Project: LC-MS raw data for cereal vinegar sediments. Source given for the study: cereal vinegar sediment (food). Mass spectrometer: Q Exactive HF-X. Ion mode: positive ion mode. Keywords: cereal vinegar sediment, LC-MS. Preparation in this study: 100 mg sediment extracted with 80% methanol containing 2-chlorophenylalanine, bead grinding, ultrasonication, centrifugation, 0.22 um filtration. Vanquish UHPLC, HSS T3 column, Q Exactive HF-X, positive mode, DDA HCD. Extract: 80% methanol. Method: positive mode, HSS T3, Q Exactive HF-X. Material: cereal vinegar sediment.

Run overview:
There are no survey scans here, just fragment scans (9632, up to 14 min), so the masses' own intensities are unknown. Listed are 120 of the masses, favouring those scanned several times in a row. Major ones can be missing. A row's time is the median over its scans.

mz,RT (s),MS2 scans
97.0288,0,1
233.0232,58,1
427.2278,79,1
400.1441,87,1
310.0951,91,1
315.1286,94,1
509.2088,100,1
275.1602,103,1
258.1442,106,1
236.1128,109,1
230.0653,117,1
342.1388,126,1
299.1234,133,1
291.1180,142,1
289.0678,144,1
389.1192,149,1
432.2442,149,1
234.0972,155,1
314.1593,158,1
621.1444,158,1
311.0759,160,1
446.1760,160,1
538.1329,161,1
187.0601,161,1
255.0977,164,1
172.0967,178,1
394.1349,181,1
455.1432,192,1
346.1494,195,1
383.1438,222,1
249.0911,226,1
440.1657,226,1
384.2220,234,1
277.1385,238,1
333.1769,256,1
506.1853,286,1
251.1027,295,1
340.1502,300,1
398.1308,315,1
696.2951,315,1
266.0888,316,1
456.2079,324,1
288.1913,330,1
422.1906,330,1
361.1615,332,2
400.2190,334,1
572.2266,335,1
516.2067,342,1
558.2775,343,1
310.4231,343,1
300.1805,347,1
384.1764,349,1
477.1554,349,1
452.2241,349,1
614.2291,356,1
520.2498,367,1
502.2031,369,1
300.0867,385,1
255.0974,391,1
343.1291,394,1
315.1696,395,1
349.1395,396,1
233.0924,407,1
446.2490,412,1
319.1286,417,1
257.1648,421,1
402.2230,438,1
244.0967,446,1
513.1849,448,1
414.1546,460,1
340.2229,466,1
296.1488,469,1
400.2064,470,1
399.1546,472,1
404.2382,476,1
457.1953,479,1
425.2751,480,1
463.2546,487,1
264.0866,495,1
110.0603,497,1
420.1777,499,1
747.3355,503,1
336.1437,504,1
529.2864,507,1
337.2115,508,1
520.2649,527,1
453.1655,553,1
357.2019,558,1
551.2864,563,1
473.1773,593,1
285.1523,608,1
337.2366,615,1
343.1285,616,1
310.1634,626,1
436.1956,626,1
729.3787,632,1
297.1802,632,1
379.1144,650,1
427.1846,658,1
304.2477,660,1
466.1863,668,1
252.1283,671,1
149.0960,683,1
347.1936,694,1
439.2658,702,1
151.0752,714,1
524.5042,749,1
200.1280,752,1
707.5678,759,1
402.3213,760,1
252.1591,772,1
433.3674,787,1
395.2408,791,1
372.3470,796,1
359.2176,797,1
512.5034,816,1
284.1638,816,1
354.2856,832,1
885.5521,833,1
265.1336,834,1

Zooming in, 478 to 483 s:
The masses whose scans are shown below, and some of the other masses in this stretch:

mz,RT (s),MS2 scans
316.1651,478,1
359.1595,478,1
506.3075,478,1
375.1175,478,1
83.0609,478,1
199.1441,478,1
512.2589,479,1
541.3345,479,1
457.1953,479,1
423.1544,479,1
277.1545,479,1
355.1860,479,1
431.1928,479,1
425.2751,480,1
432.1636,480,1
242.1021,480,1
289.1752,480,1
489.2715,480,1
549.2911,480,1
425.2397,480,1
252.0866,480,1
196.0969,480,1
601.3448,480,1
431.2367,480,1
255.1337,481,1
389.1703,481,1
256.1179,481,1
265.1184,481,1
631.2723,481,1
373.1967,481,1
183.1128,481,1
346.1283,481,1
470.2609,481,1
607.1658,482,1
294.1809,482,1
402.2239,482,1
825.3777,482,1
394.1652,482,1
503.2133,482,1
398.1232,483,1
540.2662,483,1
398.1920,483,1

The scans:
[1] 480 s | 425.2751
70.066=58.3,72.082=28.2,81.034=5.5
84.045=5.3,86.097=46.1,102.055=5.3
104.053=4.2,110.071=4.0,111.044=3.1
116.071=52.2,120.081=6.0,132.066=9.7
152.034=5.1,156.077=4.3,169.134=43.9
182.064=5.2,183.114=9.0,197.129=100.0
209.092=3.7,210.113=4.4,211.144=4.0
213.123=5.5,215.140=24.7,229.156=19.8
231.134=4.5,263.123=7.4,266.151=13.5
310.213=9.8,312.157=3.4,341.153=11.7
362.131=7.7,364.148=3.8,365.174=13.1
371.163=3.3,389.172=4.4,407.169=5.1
Likely formula C21H36N4O5 ([M+H]+, ion C21H37N4O5+).
Peaks:
- 266.151 C13H20N3O3+
- 231.134 C10H19N2O4+
- 229.156 C11H21N2O3+
- 215.140 C10H19N2O3+
- 210.113 C11H16NO3+
- 197.129 C10H17N2O2+
- 183.114 C9H15N2O2+
- 169.134 C9H17N2O+
- 156.077 C6H10N3O2+
- 152.034 C7H6NO3+
- 132.066 C5H10NO3+
- 120.081 C8H10N+
- 116.071 C5H10NO2+
- 110.071 C5H8N3+
- 102.055 C4H8NO2+
- 86.097 C5H12N+
- 84.045 C4H6NO+
- 81.034 C5H5O+
- 72.082 C4H10N+
- 70.066 C4H8N+

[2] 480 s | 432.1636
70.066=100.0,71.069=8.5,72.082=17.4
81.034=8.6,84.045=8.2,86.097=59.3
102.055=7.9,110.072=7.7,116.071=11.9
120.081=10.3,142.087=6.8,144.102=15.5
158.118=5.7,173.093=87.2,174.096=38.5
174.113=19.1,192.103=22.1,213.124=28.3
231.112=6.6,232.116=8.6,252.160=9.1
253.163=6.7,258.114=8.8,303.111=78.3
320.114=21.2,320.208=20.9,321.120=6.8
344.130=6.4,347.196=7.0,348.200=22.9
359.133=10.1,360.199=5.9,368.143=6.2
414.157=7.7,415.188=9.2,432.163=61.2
By mass alone: 174.113 C8H16NO3+, 173.093 C7H13N2O3+, 144.102 C7H14NO2+, 142.087 C7H12NO2+, 120.081 C8H10N+, 116.071 C5H10NO2+, 110.072 C5H8N3+, 102.055 C4H8NO2+, 86.097 C5H12N+, 84.045 C4H6NO+, 81.034 C5H5O+, 72.082 C4H10N+, 70.066 C4H8N+.

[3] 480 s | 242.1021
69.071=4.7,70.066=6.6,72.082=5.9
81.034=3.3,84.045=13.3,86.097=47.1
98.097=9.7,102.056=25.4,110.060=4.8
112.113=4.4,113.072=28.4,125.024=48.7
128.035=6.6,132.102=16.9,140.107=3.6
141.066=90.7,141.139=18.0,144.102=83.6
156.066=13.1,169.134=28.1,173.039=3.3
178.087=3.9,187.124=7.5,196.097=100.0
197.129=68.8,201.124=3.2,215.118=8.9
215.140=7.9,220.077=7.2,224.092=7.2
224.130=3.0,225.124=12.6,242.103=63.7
Likely formula C11H15NO5 ([M+H]+, ion C11H16NO5+). Class: Carboxylic acids and derivatives.
Peaks:
- 242.103 C11H16NO5+ (precursor)
- 196.097 C10H14NO3+ (CH2O2 lost)
- 156.066 C7H10NO3+ (C4H6O2 lost)
- 144.102 C7H14NO2+ (C4H2O3 lost)
- 128.035 C5H6NO3+
- 125.024 C6H5O3+
- 112.113 C7H14N+
- 110.060 C6H8NO+
- 102.056 C4H8NO2+
- 98.097 C6H12N+
- 86.097 C5H12N+
- 84.045 C4H6NO+
- 72.082 C4H10N+
- 70.066 C4H8N+
- 69.071 C5H9+

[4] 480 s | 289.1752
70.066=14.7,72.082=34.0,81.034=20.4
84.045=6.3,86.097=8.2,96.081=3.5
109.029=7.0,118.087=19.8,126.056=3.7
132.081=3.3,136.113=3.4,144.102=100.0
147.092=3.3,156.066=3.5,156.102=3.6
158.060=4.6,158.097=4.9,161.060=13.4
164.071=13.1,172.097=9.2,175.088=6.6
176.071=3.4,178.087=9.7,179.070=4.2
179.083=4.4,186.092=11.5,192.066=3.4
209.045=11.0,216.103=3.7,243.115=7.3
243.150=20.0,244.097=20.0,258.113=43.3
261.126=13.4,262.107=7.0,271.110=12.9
Likely formula C13H24N2O5 ([M+H]+, ion C13H25N2O5+). Class: Carboxylic acids and derivatives.
Peaks:
- 186.092 C12H12NO+
- 179.070 C10H11O3+
- 178.087 C10H12NO2+
- 175.088 C10H11N2O+
- 172.097 C8H14NO3+
- 161.060 C10H9O2+
- 158.097 C11H12N+
- 158.060 C10H8NO+
- 144.102 C7H14NO2+
- 118.087 C5H12NO2+
- 109.029 C6H5O2+
- 86.097 C5H12N+
- 84.045 C4H6NO+
- 81.034 C5H5O+
- 72.082 C4H10N+
- 70.066 C4H8N+

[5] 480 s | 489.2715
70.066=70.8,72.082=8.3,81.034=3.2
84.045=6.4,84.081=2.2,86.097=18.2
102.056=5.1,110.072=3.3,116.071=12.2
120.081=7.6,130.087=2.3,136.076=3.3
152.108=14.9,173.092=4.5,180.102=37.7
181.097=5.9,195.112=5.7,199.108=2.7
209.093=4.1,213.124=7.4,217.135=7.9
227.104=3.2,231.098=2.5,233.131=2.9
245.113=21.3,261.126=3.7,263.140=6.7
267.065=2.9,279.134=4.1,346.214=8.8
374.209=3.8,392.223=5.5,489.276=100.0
By mass alone: 173.092 C7H13N2O3+, 152.108 C9H14NO+, 120.081 C8H10N+, 116.071 C5H10NO2+, 102.056 C4H8NO2+, 86.097 C5H12N+, 84.045 C4H6NO+, 72.082 C4H10N+, 70.066 C4H8N+.

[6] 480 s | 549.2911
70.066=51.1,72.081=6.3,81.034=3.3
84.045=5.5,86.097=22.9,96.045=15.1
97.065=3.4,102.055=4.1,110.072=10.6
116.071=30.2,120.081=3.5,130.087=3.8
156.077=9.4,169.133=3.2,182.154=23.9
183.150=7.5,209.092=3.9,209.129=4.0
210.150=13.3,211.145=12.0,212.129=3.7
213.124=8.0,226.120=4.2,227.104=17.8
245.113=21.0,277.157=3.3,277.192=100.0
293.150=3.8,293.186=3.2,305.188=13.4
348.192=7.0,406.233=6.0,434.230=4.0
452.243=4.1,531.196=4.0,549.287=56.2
By mass alone: 156.077 C6H10N3O2+, 116.071 C5H10NO2+, 110.072 C5H8N3+, 96.045 C5H6NO+, 86.097 C5H12N+, 84.045 C4H6NO+, 72.081 C4H10N+, 70.066 C4H8N+. Ranked ion formulas (unconfirmed): C27H41N4O8+ 0.09.

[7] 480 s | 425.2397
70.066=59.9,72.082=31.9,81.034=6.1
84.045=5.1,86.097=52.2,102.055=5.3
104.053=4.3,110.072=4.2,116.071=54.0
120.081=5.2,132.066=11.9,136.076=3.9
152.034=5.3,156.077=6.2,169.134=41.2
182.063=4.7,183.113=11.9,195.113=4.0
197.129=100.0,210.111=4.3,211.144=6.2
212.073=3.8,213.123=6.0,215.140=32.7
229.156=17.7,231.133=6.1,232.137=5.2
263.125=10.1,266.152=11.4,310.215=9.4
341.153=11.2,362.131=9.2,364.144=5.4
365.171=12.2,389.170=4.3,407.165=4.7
Likely formula C20H32N4O6 ([M+H]+, ion C20H33N4O6+).
Peaks:
- 365.171 C18H25N2O6+ (C2H8N2 lost)
- 310.215 C16H28N3O3+
- 266.152 C13H20N3O3+
- 263.125 C10H19N2O6+
- 229.156 C11H21N2O3+
- 215.140 C10H19N2O3+
- 197.129 C10H17N2O2+
- 183.113 C9H15N2O2+
- 169.134 C9H17N2O+
- 156.077 C6H10N3O2+
- 132.066 C5H10NO3+
- 120.081 C8H10N+
- 116.071 C5H10NO2+
- 110.072 C5H8N3+
- 102.055 C4H8NO2+
- 86.097 C5H12N+
- 84.045 C4H6NO+
- 81.034 C5H5O+
- 72.082 C4H10N+
- 70.066 C4H8N+

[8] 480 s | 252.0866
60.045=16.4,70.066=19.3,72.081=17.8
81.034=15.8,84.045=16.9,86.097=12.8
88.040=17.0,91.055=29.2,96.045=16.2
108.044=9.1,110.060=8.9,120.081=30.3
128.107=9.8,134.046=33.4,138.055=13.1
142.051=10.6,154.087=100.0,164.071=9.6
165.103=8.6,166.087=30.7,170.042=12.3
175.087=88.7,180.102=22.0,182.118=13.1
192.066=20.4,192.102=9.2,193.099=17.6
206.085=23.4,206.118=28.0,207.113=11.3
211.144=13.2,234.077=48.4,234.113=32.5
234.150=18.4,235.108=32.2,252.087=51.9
Likely formula C12H13NO5 ([M+H]+, ion C12H14NO5+).
Peaks:
- 252.087 C12H14NO5+ (precursor)
- 234.077 C12H12NO4+ (H2O lost)
- 192.066 C10H10NO3+ (C2H4O2 lost)
- 180.102 C10H14NO2+ (C2O3 lost)
- 166.087 C9H12NO2+ (C3H2O3 lost)
- 164.071 C9H10NO2+ (C3H4O3 lost)
- 154.087 C8H12NO2+ (C4H2O3 lost)
- 142.051 C6H8NO3+
- 138.055 C7H8NO2+
- 134.046 C4H8NO4+
- 120.081 C8H10N+
- 110.060 C6H8NO+
- 108.044 C6H6NO+
- 96.045 C5H6NO+
- 91.055 C7H7+
- 88.040 C3H6NO2+
- 84.045 C4H6NO+
- 81.034 C5H5O+
- 72.081 C4H10N+
- 70.066 C4H8N+
- 60.045 C2H6NO+

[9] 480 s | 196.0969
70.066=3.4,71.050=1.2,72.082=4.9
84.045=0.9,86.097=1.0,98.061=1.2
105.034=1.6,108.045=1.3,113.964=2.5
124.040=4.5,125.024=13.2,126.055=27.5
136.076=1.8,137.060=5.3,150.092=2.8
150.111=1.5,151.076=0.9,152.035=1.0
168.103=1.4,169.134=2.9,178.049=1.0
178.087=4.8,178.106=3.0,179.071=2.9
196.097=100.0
Ion formula C10H14NO3+; adduct and structure open.
Peaks:
- 196.097 C10H14NO3+ (precursor)
- 179.071 C10H11O3+ (NH3 lost)
- 178.087 C10H12NO2+ (H2O lost)
- 168.103 C9H14NO2+ (CO lost)
- 150.092 C9H12NO+ (CH2O2 lost)
- 137.060 C8H9O2+ (C2H5NO lost)
- 136.076 C8H10NO+ (C2H4O2 lost)
- 126.055 C6H8NO2+ (C4H6O lost)
- 125.024 C6H5O3+ (C4H9N lost)
- 124.040 C6H6NO2+ (C4H8O lost)
- 108.045 C6H6NO+ (C4H8O2 lost)
- 105.034 C7H5O+ (C3H9NO2 lost)
- 98.061 C5H8NO+ (C5H6O2 lost)
- 72.082 C4H10N+
- 71.050 C4H7O+
- 70.066 C4H8N+

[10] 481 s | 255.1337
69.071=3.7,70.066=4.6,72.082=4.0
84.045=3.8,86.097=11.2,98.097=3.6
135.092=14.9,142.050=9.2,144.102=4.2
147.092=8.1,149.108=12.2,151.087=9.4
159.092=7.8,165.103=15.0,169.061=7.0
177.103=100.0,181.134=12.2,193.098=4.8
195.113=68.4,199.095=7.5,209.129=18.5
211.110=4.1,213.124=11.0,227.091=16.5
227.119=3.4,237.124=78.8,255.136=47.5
Ion formula C12H19N2O4+; adduct and structure open.
Peaks:
- 255.136 C12H19N2O4+ (precursor)
- 237.124 C12H17N2O3+ (H2O lost)
- 213.124 C10H17N2O3+ (C2H2O lost)
- 209.129 C11H17N2O2+ (CH2O2 lost)
- 195.113 C10H15N2O2+ (C2H4O2 lost)
- 193.098 C10H13N2O2+ (C2H6O2 lost)
- 181.134 C10H17N2O+ (C2H2O3 lost)
- 177.103 C10H13N2O+ (C2H6O3 lost)
- 169.061 C7H9N2O3+ (C5H10O lost)
- 165.103 C9H13N2O+ (C3H6O3 lost)
- 159.092 C10H11N2+
- 151.087 C8H11N2O+
- 149.108 C9H13N2+
- 147.092 C9H11N2+
- 144.102 C7H14NO2+
- 142.050 C6H8NO3+
- 135.092 C8H11N2+
- 86.097 C5H12N+
- 70.066 C4H8N+

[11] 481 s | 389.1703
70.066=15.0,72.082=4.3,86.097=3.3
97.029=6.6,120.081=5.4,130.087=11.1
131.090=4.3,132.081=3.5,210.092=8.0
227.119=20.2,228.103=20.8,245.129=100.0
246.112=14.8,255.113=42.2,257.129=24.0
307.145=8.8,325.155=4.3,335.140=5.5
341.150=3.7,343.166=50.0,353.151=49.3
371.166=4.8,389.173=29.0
Ion C20H25N2O6+; neutral C20H24N2O6, RDBE 10; structure open.
Peaks:
- 389.173 C20H25N2O6+ (precursor)
- 353.151 C20H21N2O4+ (2 H2O lost)
- 343.166 C19H23N2O4+ (CH2O2 lost)
- 335.140 C20H19N2O3+ (3 H2O lost)
- 325.155 C19H21N2O3+ (CH2O2 + H2O lost)
- 307.145 C19H19N2O2+
- 257.129 C15H17N2O2+
- 255.113 C15H15N2O2+
- 245.129 C14H17N2O2+
- 228.103 C14H14NO2+
- 227.119 C14H15N2O+
- 210.092 C14H12NO+
- 130.087 C6H12NO2+
- 120.081 C8H10N+
- 97.029 C5H5O2+
- 72.082 C4H10N+
- 70.066 C4H8N+

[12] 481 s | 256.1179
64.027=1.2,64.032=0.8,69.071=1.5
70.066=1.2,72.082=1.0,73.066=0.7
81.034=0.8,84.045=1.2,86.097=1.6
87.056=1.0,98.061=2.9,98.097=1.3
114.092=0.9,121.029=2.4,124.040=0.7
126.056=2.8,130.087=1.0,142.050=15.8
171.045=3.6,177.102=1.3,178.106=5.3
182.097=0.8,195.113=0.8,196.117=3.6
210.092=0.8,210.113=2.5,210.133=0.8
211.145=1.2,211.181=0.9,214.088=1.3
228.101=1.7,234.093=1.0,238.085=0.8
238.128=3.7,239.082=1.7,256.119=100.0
Likely formula C12H17NO5 ([M+H]+, ion C12H18NO5+).
Peaks:
- 256.119 C12H18NO5+ (precursor)
- 228.101 C11H16O5+•
- 210.113 C11H16NO3+ (CH2O2 lost)
- 171.045 C11H7O2+
- 142.050 C6H8NO3+
- 130.087 C6H12NO2+
- 126.056 C6H8NO2+
- 124.040 C6H6NO2+
- 121.029 C7H5O2+
- 114.092 C6H12NO+
- 98.097 C6H12N+
- 98.061 C5H8NO+
- 86.097 C5H12N+
- 84.045 C4H6NO+
- 81.034 C5H5O+
- 73.066 C4H9O+
- 72.082 C4H10N+
- 70.066 C4H8N+
- 69.071 C5H9+

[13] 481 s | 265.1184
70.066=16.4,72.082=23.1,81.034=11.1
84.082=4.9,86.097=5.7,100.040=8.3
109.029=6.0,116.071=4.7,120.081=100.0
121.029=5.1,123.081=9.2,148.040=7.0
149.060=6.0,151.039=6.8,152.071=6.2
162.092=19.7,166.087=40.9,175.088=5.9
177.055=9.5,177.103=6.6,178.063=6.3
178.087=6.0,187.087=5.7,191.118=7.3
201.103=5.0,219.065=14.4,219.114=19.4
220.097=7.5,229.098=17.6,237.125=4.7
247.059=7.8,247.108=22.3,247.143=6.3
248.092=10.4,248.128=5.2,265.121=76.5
Tentatively 2-[(2-acetamidoacetyl)amino]-3-phenylpropanoic acid, CC(=O)NCC(=O)NC(Cc1ccccc1)C(=O)O or a related isomer (C13H16N2O4, [M+H]+). Class: Carboxylic acids and derivatives.
Ranked candidates for C13H16N2O4 [M+H]+:
- 2-[(2-acetamidoacetyl)amino]-3-phenylpropanoic acid, CC(=O)NCC(=O)NC(Cc1ccccc1)C(=O)O: 18%
- not listed: 82%
Peaks:
- 265.121 C13H17N2O4+ (precursor)
- 248.092 C13H14NO4+ (NH3 lost)
- 247.108 C13H15N2O3+ (H2O lost)
- 237.125 C12H17N2O3+ (CO lost)
- 229.098 C13H13N2O2+ (2 H2O lost)
- 220.097 C12H14NO3+ (CH3NO lost)
- 219.114 C12H15N2O2+ (CH2O2 lost)
- 201.103 C12H13N2O+ (CH2O2 + H2O lost)
- 191.118 C11H15N2O+ (C2H2O3 lost)
- 187.087 C11H11N2O+ (C2H6O3 lost)
- 178.087 C10H12NO2+ (C3H5NO2 lost)
- 177.103 C10H13N2O+ (C3H4O3 lost)
- 177.055 C10H9O3+ (C3H8N2O lost)
- 175.088 C10H11N2O+ (C3H6O3 lost)
- 166.087 C9H12NO2+ (C4H5NO2 lost)
- 162.092 C10H12NO+
- 152.071 C8H10NO2+
- 151.039 C8H7O3+
- 149.060 C9H9O2+
- 148.040 C8H6NO2+
- 123.081 C8H11O+
- 121.029 C7H5O2+
- 120.081 C8H10N+
- 116.071 C5H10NO2+
- 109.029 C6H5O2+
- 100.040 C4H6NO2+
- 86.097 C5H12N+
- 84.082 C5H10N+
- 81.034 C5H5O+
- 72.082 C4H10N+
- 70.066 C4H8N+

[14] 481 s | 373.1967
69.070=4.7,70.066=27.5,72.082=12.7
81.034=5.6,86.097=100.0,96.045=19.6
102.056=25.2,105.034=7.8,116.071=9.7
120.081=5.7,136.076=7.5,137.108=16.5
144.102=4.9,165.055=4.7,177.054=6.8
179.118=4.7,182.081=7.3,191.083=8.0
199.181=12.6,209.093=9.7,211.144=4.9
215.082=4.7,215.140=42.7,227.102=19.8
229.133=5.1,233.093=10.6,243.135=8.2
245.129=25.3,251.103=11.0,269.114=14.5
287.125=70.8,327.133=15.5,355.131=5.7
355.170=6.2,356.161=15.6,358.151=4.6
Ion formula C17H29N2O7+; adduct and structure open. Another ion of the same compound would help confirm this.
Peaks:
- 327.133 C15H21NO7+•
- 287.125 C12H19N2O6+ (C5H10O lost)
- 269.114 C12H17N2O5+
- 245.129 C14H17N2O2+
- 243.135 C11H19N2O4+
- 215.140 C10H19N2O3+
- 211.144 C11H19N2O2+
- 209.093 C10H13N2O3+
- 199.181 C11H23N2O+
- 191.083 C10H11N2O2+
- 182.081 C9H12NO3+
- 179.118 C10H15N2O+
- 165.055 C9H9O3+
- 144.102 C7H14NO2+
- 137.108 C8H13N2+
- 136.076 C8H10NO+
- 120.081 C8H10N+
- 116.071 C5H10NO2+
- 105.034 C7H5O+
- 102.056 C4H8NO2+
- 96.045 C5H6NO+
- 86.097 C5H12N+
- 81.034 C5H5O+
- 72.082 C4H10N+
- 70.066 C4H8N+
- 69.070 C5H9+

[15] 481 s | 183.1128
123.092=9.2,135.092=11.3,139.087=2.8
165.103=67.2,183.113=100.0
Ion formula C9H15N2O2+; adduct and structure open.
Peaks:
- 183.113 C9H15N2O2+ (precursor)
- 165.103 C9H13N2O+ (H2O lost)
- 139.087 C7H11N2O+ (C2H4O lost)
- 135.092 C8H11N2+ (CH4O2 lost)
- 123.092 C7H11N2+ (C2H4O2 lost)

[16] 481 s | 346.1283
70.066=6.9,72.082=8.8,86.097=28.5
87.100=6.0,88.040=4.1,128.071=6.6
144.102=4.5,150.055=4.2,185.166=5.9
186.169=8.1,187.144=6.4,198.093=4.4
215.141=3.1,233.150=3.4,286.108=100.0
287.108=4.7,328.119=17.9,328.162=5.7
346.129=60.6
Best ion formula, uncertain: C18H20NO6+.
Peaks:
- 346.129 C18H20NO6+ (precursor)
- 328.119 C18H18NO5+ (H2O lost)
- 286.108 C16H16NO4+ (C2H4O2 lost)
- 198.093 C13H12NO+
- 150.055 C8H8NO2+
- 144.102 C7H14NO2+
- 128.071 C6H10NO2+
- 88.040 C3H6NO2+
- 86.097 C5H12N+
- 72.082 C4H10N+
- 70.066 C4H8N+

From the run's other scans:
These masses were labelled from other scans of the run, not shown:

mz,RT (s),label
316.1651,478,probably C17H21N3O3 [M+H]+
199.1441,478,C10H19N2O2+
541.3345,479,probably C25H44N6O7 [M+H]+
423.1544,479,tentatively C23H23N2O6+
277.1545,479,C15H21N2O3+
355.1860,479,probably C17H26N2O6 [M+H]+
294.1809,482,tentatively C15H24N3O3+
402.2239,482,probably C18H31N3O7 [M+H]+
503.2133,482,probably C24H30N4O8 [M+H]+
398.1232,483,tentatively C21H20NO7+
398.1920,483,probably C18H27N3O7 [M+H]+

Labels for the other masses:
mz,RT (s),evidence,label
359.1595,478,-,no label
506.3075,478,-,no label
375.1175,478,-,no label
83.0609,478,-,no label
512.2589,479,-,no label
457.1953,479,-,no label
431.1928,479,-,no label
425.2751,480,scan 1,probably C21H36N4O5 [M+H]+
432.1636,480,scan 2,no label
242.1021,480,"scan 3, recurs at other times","probably C11H15NO5 [M+H]+ (perhaps background, or a peak's tail)"
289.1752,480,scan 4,probably C13H24N2O5 [M+H]+
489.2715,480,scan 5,no label
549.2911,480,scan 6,no label
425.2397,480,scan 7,probably C20H32N4O6 [M+H]+
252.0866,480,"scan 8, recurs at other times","probably C12H13NO5 [M+H]+ (perhaps background, or a peak's tail)"
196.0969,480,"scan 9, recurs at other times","C10H14NO3+ (perhaps background, or a peak's tail)"
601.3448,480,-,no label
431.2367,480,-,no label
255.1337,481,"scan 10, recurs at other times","C12H19N2O4+ (perhaps background, or a peak's tail)"
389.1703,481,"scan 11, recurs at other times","C20H25N2O6+ (perhaps background, or a peak's tail)"
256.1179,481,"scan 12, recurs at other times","probably C12H17NO5 [M+H]+ (perhaps background, or a peak's tail)"
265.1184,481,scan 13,"tentatively 2-[(2-acetamidoacetyl)amino]-3-phenylpropanoic acid or an isomer, C13H16N2O4 [M+H]+"
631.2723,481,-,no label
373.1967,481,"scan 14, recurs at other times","probably C17H29N2O7+ (perhaps background, or a peak's tail)"
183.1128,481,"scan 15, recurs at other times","C9H15N2O2+ (perhaps background, or a peak's tail)"
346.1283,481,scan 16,tentatively C18H20NO6+
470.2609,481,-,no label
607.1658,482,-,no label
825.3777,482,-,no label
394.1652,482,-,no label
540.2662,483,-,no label